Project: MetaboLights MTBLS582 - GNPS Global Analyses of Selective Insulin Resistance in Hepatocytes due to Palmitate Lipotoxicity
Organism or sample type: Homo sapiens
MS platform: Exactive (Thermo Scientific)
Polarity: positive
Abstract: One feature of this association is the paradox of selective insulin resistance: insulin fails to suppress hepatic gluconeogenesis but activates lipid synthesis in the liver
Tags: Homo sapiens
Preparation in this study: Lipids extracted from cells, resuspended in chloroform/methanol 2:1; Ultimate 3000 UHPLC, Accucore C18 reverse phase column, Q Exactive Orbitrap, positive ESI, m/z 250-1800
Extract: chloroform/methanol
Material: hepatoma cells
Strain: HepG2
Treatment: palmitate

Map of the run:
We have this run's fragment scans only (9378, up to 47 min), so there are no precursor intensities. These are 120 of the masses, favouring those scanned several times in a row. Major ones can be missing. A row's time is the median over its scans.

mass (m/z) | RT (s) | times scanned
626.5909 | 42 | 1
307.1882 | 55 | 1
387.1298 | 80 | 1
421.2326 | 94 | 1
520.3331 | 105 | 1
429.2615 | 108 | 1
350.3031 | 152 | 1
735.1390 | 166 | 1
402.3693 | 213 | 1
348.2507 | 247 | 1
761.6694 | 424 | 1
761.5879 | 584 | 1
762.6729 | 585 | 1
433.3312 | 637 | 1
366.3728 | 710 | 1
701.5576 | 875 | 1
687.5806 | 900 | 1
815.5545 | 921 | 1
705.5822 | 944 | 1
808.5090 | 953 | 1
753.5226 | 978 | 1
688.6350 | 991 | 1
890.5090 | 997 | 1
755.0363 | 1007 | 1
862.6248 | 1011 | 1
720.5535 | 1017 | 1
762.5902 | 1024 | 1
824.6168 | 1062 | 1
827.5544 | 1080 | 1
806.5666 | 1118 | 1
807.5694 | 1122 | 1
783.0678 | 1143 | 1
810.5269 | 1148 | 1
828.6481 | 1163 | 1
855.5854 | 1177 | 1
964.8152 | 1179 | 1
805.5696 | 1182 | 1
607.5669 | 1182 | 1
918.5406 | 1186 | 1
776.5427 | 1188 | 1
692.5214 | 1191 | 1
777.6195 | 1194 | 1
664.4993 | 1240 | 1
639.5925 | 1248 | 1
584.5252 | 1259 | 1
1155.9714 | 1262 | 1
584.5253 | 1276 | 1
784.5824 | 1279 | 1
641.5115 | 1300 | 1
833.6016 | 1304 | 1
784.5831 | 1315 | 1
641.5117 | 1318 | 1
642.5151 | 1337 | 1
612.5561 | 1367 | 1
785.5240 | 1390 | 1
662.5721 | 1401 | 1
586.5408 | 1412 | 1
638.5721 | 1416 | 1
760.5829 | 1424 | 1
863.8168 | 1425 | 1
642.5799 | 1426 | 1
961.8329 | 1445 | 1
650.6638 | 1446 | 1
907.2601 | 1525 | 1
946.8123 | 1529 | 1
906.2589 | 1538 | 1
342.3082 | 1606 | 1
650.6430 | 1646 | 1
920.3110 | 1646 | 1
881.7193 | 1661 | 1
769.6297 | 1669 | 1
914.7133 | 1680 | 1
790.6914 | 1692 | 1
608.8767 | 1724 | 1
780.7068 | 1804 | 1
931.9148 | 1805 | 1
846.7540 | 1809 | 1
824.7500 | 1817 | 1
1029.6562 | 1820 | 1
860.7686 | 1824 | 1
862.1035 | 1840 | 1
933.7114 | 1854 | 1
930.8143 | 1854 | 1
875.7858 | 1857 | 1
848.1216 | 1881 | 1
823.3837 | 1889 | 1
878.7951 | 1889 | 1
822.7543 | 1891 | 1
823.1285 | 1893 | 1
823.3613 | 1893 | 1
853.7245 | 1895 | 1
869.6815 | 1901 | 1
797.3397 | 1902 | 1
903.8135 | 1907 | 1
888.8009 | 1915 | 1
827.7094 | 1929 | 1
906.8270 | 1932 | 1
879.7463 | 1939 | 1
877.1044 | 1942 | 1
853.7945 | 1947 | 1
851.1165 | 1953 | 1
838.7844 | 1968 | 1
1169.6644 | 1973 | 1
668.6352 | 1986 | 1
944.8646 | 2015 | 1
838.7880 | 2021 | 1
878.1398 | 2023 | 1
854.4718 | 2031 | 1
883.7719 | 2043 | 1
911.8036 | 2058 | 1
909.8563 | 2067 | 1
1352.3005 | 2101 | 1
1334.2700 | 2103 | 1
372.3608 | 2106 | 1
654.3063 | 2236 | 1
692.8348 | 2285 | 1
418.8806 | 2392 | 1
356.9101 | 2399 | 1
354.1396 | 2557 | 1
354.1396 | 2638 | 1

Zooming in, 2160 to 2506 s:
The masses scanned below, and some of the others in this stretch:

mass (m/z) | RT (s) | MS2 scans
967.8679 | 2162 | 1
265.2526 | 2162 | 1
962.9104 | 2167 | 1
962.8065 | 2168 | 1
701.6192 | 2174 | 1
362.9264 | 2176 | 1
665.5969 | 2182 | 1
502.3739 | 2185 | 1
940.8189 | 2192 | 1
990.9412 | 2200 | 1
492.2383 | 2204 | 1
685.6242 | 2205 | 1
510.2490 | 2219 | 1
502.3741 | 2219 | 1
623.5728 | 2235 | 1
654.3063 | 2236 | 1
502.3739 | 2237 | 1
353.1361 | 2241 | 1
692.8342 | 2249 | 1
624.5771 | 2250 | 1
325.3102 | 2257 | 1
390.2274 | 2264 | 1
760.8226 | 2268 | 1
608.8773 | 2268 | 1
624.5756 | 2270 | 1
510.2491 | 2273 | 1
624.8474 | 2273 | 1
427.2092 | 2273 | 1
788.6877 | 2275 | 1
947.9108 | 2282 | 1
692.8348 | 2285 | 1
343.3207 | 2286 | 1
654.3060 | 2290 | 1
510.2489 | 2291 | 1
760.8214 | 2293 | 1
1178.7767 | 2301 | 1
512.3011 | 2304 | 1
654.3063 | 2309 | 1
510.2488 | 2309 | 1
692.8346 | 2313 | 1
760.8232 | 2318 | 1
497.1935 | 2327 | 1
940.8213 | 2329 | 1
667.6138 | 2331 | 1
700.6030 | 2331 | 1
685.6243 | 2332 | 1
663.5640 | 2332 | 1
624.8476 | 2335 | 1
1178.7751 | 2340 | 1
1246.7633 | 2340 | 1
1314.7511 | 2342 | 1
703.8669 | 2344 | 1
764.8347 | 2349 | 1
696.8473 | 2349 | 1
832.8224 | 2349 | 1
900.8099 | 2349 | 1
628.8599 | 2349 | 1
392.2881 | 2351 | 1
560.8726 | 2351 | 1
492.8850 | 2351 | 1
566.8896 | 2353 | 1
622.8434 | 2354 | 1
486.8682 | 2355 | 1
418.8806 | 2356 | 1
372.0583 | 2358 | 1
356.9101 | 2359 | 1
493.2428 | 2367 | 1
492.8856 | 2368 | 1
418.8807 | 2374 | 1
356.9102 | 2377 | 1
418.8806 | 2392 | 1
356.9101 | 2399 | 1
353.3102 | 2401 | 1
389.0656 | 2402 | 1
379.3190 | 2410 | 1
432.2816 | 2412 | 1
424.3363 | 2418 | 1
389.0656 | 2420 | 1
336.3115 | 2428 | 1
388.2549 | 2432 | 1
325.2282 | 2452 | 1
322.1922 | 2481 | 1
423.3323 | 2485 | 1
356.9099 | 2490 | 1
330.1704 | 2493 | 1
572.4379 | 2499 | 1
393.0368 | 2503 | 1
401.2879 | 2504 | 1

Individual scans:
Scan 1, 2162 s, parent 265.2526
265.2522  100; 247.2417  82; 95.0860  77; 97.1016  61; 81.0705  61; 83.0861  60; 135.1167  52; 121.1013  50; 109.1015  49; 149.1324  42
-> The ion is C18H33O+.
Annotated peaks:
- 81.0705 C6H9+
- 83.0861 C6H11+
- 95.0860 C7H11+
- 97.1016 C7H13+
- 109.1015 C8H13+
- 121.1013 C9H13+
- 135.1167 C10H15+
- 149.1324 C11H17+
- 265.2522 C18H33O+ (precursor)

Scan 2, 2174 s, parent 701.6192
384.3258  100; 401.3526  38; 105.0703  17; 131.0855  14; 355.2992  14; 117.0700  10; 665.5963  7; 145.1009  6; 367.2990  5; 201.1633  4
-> Ion formula probably C44H81N2O4+. Likely class: Fatty Acyls.
Candidates for C44H80N2O4 [M+H]+, with the chance of each:
- 0.42 CCCCCCC(O)CCCCCCCCCCC(=O)NCc1cccc(CNC(=O)CCCCCCCCCCC(O)CCCCCC)c1
- 0.58 not listed
Annotated peaks:
- 105.0703 C8H9+
- 117.0700 C9H9+
- 131.0855 C10H11+
- 145.1009 C11H13+

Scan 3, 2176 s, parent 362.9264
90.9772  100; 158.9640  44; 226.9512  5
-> Reads as salt cluster ion.

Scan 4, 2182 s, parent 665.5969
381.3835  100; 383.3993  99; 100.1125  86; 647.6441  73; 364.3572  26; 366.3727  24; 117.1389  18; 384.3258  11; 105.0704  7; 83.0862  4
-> By mass alone: 117.1389 C6H17N2+, 105.0704 C8H9+, 100.1125 C6H14N+. No formula scored well. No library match.

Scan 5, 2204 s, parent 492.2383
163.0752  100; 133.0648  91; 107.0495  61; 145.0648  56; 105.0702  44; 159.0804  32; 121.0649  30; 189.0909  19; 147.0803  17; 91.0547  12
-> C29H34NO6+; most likely C29H30O6 as [M+NH4]+. No structure assigned. Likely class: Benzene and substituted derivatives.
Candidates for C29H30O6 [M+NH4]+, with the chance of each:
- 0.09 c1ccc(OCC2CO2)c(Cc2cccc(Cc3ccccc3OCC3CO3)c2OCC2CO2)c1
- 0.06 CC(c1ccc(OCC2CO2)cc1)(c1ccc(OCC2CO2)cc1)c1ccc(OCC2CO2)cc1
- 0.04 c1cc(OCC2CO2)ccc1Cc1ccc(Cc2ccc(OCC3CO3)cc2)c(OCC2CO2)c1
- 0.81 not listed
Annotated peaks:
- 91.0547 C7H7+
- 105.0702 C8H9+
- 107.0495 C7H7O+
- 121.0649 C8H9O+
- 133.0648 C9H9O+
- 145.0648 C10H9O+
- 147.0803 C10H11O+
- 159.0804 C11H11O+
- 163.0752 C10H11O2+
- 189.0909 C12H13O2+

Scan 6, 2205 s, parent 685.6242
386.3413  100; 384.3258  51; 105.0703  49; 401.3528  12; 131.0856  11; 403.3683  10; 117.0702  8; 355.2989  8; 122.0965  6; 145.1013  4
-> Ion formula probably C44H81N2O3+.

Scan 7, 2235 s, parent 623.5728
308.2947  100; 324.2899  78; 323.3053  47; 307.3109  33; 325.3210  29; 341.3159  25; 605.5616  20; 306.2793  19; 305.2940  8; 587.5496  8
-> C38H75N2O4+; most likely C38H74N2O4 as [M+H]+. No structure assigned.

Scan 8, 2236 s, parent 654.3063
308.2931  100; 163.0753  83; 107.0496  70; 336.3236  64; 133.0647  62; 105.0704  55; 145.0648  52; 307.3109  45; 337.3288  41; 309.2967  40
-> C39H44NO8+; most likely C39H40O8 as [M+NH4]+. No structure assigned.

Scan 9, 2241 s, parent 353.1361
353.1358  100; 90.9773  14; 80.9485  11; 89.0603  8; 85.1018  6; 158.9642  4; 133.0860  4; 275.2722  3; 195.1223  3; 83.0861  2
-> Ion formula probably C19H22NaO5+. Another ion of the same compound would help confirm this.

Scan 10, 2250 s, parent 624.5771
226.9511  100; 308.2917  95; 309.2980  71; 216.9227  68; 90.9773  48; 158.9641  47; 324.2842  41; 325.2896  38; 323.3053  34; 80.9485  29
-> Ion formula probably C38H75N2O4+. The selected precursor is its M+1 isotope peak.

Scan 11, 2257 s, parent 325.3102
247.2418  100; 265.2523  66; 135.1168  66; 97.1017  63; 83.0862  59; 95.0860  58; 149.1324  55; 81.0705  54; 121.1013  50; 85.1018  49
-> By mass alone: 121.1013 C9H13+, 97.1017 C7H13+, 95.0860 C7H11+, 85.1018 C6H13+, 83.0862 C6H11+, 81.0705 C6H9+. No formula scored well. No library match.

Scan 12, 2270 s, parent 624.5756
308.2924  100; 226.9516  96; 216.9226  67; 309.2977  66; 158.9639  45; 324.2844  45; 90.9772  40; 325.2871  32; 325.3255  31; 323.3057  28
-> The ion is C38H75N2O4+. The selected precursor is its M+1 isotope peak.

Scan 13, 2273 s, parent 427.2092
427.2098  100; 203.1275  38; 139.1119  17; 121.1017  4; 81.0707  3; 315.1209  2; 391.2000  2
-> By mass alone: 139.1119 C9H15O+, 121.1017 C9H13+, 81.0707 C6H9+. No formula scored well. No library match.

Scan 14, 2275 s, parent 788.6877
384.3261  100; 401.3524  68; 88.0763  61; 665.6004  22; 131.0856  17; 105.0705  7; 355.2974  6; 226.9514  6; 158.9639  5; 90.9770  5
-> By mass alone: 131.0856 C10H11+, 105.0705 C8H9+, 88.0763 C4H10NO+. No formula scored well. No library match.

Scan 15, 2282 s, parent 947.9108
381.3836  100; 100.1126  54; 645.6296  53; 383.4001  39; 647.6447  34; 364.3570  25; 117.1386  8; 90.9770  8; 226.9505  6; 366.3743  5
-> By mass alone: 117.1386 C6H17N2+, 100.1126 C6H14N+. No formula scored well. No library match.

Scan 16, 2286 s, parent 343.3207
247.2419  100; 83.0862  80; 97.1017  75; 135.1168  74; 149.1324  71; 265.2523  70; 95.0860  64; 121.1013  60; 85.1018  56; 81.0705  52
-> C21H43O3+; most likely C21H42O3 as [M+H]+. No structure assigned.
Annotated peaks:
- 81.0705 C6H9+
- 83.0862 C6H11+
- 85.1018 C6H13+
- 95.0860 C7H11+
- 97.1017 C7H13+
- 121.1013 C9H13+
- 135.1168 C10H15+
- 149.1324 C11H17+

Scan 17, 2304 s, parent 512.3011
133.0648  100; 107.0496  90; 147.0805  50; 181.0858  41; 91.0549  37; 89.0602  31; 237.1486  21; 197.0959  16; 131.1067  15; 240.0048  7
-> Ion formula probably C30H42NO6+.
Annotated peaks:
- 91.0549 C7H7+
- 107.0496 C7H7O+
- 131.1067 C7H15O2+
- 133.0648 C9H9O+
- 147.0805 C10H11O+
- 181.0858 C10H13O3+
- 237.1486 C14H21O3+

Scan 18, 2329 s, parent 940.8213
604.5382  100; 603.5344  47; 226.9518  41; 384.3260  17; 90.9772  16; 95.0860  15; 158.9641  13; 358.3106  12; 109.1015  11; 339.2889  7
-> By mass alone: 109.1015 C8H13+, 95.0860 C7H11+. No formula scored well. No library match.

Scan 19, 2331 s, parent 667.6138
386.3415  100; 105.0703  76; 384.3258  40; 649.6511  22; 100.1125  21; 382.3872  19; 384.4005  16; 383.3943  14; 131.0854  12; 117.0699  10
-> By mass alone: 117.0699 C9H9+, 105.0703 C8H9+, 100.1125 C6H14N+. No formula scored well. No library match.

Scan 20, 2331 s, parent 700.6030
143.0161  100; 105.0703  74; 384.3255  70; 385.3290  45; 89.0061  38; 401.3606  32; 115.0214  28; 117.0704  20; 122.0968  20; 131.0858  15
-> By mass alone: 131.0858 C10H11+, 122.0968 C8H12N+, 117.0704 C9H9+, 105.0703 C8H9+. No formula scored well. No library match.

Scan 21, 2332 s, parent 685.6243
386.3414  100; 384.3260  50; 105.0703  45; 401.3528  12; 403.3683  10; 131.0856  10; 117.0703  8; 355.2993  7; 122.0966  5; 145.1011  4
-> Ion formula probably C44H81N2O3+.

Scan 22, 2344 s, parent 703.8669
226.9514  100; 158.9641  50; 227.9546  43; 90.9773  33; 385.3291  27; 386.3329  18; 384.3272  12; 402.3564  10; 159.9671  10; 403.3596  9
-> No formula scored well. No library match.

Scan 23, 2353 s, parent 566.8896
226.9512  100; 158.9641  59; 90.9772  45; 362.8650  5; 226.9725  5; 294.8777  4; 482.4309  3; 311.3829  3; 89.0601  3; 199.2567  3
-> Reads as salt cluster ion.

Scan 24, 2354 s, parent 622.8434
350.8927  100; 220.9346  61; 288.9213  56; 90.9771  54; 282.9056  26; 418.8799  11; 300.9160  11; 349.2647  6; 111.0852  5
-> Reads as inorganic or metal-containing ion.

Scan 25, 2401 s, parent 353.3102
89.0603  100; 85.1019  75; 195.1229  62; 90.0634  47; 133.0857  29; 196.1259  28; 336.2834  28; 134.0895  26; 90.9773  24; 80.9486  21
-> Ion formula probably C18H42NO5+. The selected precursor is its M+1 isotope peak.

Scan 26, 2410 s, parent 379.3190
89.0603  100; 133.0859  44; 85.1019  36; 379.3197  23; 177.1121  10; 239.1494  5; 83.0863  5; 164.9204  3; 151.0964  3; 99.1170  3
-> Ion formula probably C22H44NaO3+.
Annotated peaks:
- 83.0863 C6H11+
- 85.1019 C6H13+
- 379.3197 C22H44NaO3+ (precursor)

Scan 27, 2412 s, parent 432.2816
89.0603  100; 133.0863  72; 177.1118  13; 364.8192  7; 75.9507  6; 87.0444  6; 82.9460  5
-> Tentatively Nonaethylene glycol, OCCOCCOCCOCCOCCOCCOCCOCCOCCO (C18H38O10, [M+NH4]+).
Candidates for C18H38O10 [M+NH4]+, with the chance of each:
- 0.54 Nonaethylene glycol, OCCOCCOCCOCCOCCOCCOCCOCCOCCO
- 0.46 not listed
Annotated peaks:
- 87.0444 C4H7O2+
- 89.0603 C4H9O2+
- 133.0863 C6H13O3+

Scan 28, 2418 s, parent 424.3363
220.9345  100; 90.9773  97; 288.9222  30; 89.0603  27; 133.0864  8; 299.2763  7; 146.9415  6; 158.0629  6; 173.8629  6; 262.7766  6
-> By mass alone: 133.0864 C6H13O3+, 89.0603 C4H9O2+. No formula scored well. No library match.

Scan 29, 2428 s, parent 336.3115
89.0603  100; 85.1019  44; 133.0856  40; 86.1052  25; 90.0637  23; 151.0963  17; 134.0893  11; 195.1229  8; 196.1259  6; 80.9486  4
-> Likely Triethylene Glycol Monododecyl Ether, CCCCCCCCCCCCOCCOCCOCCO or a close isomer (C18H38O4, [M+NH4]+).
Candidates for C18H38O4 [M+NH4]+, with the chance of each:
- 0.31 Triethylene Glycol Monododecyl Ether, CCCCCCCCCCCCOCCOCCOCCO
- 0.69 not listed
Annotated peaks:
- 85.1019 C6H13+
- 151.0963 C6H15O4+

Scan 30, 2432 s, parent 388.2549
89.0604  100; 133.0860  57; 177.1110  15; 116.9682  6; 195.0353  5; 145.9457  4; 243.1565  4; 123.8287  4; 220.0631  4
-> [M+NH4]+ of C16H34O9, probably Octaethylene glycol, OCCOCCOCCOCCOCCOCCOCCOCCO. Likely class: Organooxygen compounds.
Candidates for C16H34O9 [M+NH4]+, with the chance of each:
- 0.90 Octaethylene glycol, OCCOCCOCCOCCOCCOCCOCCOCCO
- 0.10 not listed
Annotated peaks:
- 89.0604 C4H9O2+ (piece *CCOCCO)
- 133.0860 C6H13O3+ (piece *CCOCCOCCO)

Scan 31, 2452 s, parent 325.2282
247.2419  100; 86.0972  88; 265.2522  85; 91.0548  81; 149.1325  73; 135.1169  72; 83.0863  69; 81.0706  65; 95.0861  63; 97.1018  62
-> The ion is C21H29N2O+.
Annotated peaks:
- 81.0706 C6H9+
- 83.0863 C6H11+
- 86.0972 C5H12N+
- 91.0548 C7H7+
- 95.0861 C7H11+
- 97.1018 C7H13+
- 135.1169 C10H15+
- 149.1325 C11H17+

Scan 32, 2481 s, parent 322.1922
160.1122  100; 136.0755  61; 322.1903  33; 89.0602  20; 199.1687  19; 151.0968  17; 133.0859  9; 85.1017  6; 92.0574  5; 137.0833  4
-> By mass alone: 160.1122 C11H14N+, 89.0602 C4H9O2+, 85.1017 C6H13+. No formula scored well. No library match.

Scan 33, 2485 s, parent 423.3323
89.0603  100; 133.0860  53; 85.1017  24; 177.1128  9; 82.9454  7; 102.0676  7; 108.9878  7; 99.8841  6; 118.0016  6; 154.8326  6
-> Tentatively CCCCCCCCCCOCCOCCOCCOCCOCCOCCO or a related isomer (C22H46O7, [M+H]+).
Candidates for C22H46O7 [M+H]+, with the chance of each:
- 0.37 CCCCCCCCCCOCCOCCOCCOCCOCCOCCO
- 0.63 not listed
Annotated peaks:
- 85.1017 C6H13+
- 89.0603 C4H9O2+
- 133.0860 C6H13O3+
- 177.1128 C8H17O4+

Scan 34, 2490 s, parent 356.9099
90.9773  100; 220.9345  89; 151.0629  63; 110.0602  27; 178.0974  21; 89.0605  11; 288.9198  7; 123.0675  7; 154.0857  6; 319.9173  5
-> By mass alone: 110.0602 C6H8NO+, 89.0605 C4H9O2+. No formula scored well. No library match.

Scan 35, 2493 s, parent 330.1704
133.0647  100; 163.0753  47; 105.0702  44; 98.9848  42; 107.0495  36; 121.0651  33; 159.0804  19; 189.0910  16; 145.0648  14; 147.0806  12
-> Tentatively c1cc(OCC2CO2)ccc1Cc1ccc(OCC2CO2)cc1 or a related isomer (C19H20O4, [M+NH4]+).
Candidates for C19H20O4 [M+NH4]+, with the chance of each:
- 0.18 c1cc(OCC2CO2)ccc1Cc1ccc(OCC2CO2)cc1
- 0.12 c1ccc(OCC2CO2)c(Cc2ccccc2OCC2CO2)c1
- 0.07 c1ccc(OCC2CO2)c(Cc2ccc(OCC3CO3)cc2)c1
- 0.63 not listed
Annotated peaks:
- 105.0702 C8H9+
- 107.0495 C7H7O+
- 121.0651 C8H9O+
- 133.0647 C9H9O+
- 145.0648 C10H9O+
- 147.0806 C10H11O+
- 159.0804 C11H11O+
- 163.0753 C10H11O2+
- 189.0910 C12H13O2+

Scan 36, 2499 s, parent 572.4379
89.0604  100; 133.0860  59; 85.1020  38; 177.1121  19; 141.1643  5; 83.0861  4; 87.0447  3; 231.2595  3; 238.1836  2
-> Tentatively CCCCCCCCCCOCCOCCOCCOCCOCCOCCOCCOCCOCCO or a related isomer (C28H58O10, [M+NH4]+).
Candidates for C28H58O10 [M+NH4]+, with the chance of each:
- 0.32 CCCCCCCCCCOCCOCCOCCOCCOCCOCCOCCOCCOCCO
- 0.04 CC(C)CCCCCCCOCCOCCOCCOCCOCCOCCOCCOCCOCCO
- 0.64 not listed
Annotated peaks:
- 83.0861 C6H11+
- 85.1020 C6H13+
- 89.0604 C4H9O2+
- 133.0860 C6H13O3+
- 141.1643 C10H21+
- 177.1121 C8H17O4+

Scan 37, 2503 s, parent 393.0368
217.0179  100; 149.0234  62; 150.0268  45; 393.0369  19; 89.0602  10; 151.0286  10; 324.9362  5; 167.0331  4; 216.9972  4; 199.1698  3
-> By mass alone: 89.0602 C4H9O2+. Formula candidates: C17H14FN2O4S2+, score 0.08. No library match.

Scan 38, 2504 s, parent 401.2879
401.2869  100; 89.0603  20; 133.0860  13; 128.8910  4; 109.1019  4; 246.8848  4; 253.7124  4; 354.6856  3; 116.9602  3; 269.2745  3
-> Tentatively 2-[2-[2-[2-(2-decoxyethoxy)ethoxy]ethoxy]ethoxy]ethanol, CCCCCCCCCCOCCOCCOCCOCCOCCO or a related isomer (C20H42O6, [M+Na]+). Another ion of the same compound would help confirm this.
Annotated peaks:
- 89.0603 C4H9O2+
- 109.1019 C8H13+
- 133.0860 C6H13O3+
- 401.2869 C20H42NaO6+ (precursor)

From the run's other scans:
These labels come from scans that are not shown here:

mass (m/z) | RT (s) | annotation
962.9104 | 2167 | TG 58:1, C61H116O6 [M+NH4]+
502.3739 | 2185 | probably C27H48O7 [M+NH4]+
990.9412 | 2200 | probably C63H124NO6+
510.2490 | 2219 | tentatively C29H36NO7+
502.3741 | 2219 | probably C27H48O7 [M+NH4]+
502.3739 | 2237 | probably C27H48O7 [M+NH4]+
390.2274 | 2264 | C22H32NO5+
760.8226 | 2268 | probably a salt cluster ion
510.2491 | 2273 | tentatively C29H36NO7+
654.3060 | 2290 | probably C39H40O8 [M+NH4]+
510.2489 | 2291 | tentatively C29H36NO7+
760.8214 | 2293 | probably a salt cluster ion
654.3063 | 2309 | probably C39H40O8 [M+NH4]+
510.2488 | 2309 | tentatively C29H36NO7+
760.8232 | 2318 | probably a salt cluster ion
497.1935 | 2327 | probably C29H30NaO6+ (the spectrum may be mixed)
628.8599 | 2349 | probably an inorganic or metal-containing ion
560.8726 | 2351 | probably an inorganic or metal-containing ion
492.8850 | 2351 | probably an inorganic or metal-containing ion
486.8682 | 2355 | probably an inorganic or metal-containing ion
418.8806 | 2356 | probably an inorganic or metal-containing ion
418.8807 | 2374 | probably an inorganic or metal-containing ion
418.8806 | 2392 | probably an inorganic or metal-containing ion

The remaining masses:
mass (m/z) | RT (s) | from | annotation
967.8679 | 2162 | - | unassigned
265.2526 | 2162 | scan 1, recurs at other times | C18H33O+ (perhaps background, or a peak's tail)
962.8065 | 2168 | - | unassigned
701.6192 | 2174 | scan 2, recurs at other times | tentatively C44H81N2O4+ (perhaps background, or a peak's tail)
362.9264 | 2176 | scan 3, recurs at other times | probably a salt cluster ion (perhaps background, or a peak's tail)
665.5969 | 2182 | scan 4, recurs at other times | unassigned (perhaps background, or a peak's tail)
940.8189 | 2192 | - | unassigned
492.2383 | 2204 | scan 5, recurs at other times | probably C29H30O6 [M+NH4]+ (perhaps background, or a peak's tail)
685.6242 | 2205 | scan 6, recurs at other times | tentatively C44H81N2O3+ (perhaps background, or a peak's tail)
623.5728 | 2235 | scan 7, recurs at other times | probably C38H74N2O4 [M+H]+ (perhaps background, or a peak's tail)
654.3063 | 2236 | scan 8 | probably C39H40O8 [M+NH4]+
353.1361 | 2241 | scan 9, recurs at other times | tentatively C19H22NaO5+ (perhaps background, or a peak's tail)
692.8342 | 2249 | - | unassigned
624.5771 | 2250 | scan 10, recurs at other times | perhaps an isotope peak of C38H75N2O4+ (perhaps background, or a peak's tail)
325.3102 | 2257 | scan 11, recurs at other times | unassigned (perhaps background, or a peak's tail)
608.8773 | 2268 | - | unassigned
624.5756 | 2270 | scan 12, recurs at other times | perhaps an isotope peak of C38H75N2O4+ (perhaps background, or a peak's tail)
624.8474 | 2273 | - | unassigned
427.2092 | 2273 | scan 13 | unassigned
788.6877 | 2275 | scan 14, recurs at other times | unassigned (perhaps background, or a peak's tail)
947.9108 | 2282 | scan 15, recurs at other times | unassigned (perhaps background, or a peak's tail)
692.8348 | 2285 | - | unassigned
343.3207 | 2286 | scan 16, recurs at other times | probably C21H42O3 [M+H]+ (perhaps background, or a peak's tail)
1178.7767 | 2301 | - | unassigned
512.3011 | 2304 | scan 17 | tentatively C30H42NO6+
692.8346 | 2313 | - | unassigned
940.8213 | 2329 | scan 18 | unassigned
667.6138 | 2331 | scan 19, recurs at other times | unassigned (perhaps background, or a peak's tail)
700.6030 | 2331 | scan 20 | unassigned
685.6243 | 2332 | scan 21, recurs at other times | tentatively C44H81N2O3+ (perhaps background, or a peak's tail)
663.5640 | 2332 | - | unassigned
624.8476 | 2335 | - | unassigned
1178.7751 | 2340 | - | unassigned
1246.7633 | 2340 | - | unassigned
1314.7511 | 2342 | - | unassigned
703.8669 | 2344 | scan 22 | unassigned
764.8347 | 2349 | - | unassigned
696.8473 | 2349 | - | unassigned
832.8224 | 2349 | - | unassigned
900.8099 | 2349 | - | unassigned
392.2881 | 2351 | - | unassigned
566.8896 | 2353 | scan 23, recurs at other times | probably a salt cluster ion (perhaps background, or a peak's tail)
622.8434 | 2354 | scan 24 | probably an inorganic or metal-containing ion
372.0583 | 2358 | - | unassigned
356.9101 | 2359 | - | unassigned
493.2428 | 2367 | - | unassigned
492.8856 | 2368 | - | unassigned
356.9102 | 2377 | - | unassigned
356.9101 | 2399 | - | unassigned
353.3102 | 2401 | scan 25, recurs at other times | perhaps an isotope peak of C18H42NO5+ (perhaps background, or a peak's tail)
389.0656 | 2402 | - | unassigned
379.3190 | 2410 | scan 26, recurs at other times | tentatively C22H44NaO3+ (perhaps background, or a peak's tail)
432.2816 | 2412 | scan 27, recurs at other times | tentatively Nonaethylene glycol, C18H38O10 [M+NH4]+, usually a lab contaminant (perhaps background, or a peak's tail)
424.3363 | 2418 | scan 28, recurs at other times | unassigned (perhaps background, or a peak's tail)
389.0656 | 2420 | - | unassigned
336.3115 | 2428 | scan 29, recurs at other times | likely Triethylene Glycol Monododecyl Ether or an isomer, C18H38O4 [M+NH4]+, usually a lab contaminant (perhaps background, or a peak's tail)
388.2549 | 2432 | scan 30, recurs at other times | likely Octaethylene glycol, C16H34O9 [M+NH4]+, usually a lab contaminant (perhaps background, or a peak's tail)
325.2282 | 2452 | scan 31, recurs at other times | C21H29N2O+ (perhaps background, or a peak's tail)
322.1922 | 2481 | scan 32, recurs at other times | unassigned (perhaps background, or a peak's tail)
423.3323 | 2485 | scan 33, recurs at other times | tentatively CCCCCCCCCCOCCOCCOCCOCCOCCOCCO or an isomer, C22H46O7 [M+H]+, usually a lab contaminant (perhaps background, or a peak's tail)
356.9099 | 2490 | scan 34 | unassigned
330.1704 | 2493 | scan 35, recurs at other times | tentatively c1cc(OCC2CO2)ccc1Cc1ccc(OCC2CO2)cc1 or an isomer, C19H20O4 [M+NH4]+, usually a lab contaminant (perhaps background, or a peak's tail)
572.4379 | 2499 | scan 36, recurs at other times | tentatively CCCCCCCCCCOCCOCCOCCOCCOCCOCCOCCOCCOCCO or an isomer, C28H58O10 [M+NH4]+, usually a lab contaminant (perhaps background, or a peak's tail)
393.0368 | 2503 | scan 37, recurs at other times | unassigned (perhaps background, or a peak's tail)
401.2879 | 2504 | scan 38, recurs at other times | tentatively 2-[2-[2-[2-(2-decoxyethoxy)ethoxy]ethoxy]ethoxy]ethanol or an isomer, C20H42O6 [M+Na]+, usually a lab contaminant (perhaps background, or a peak's tail)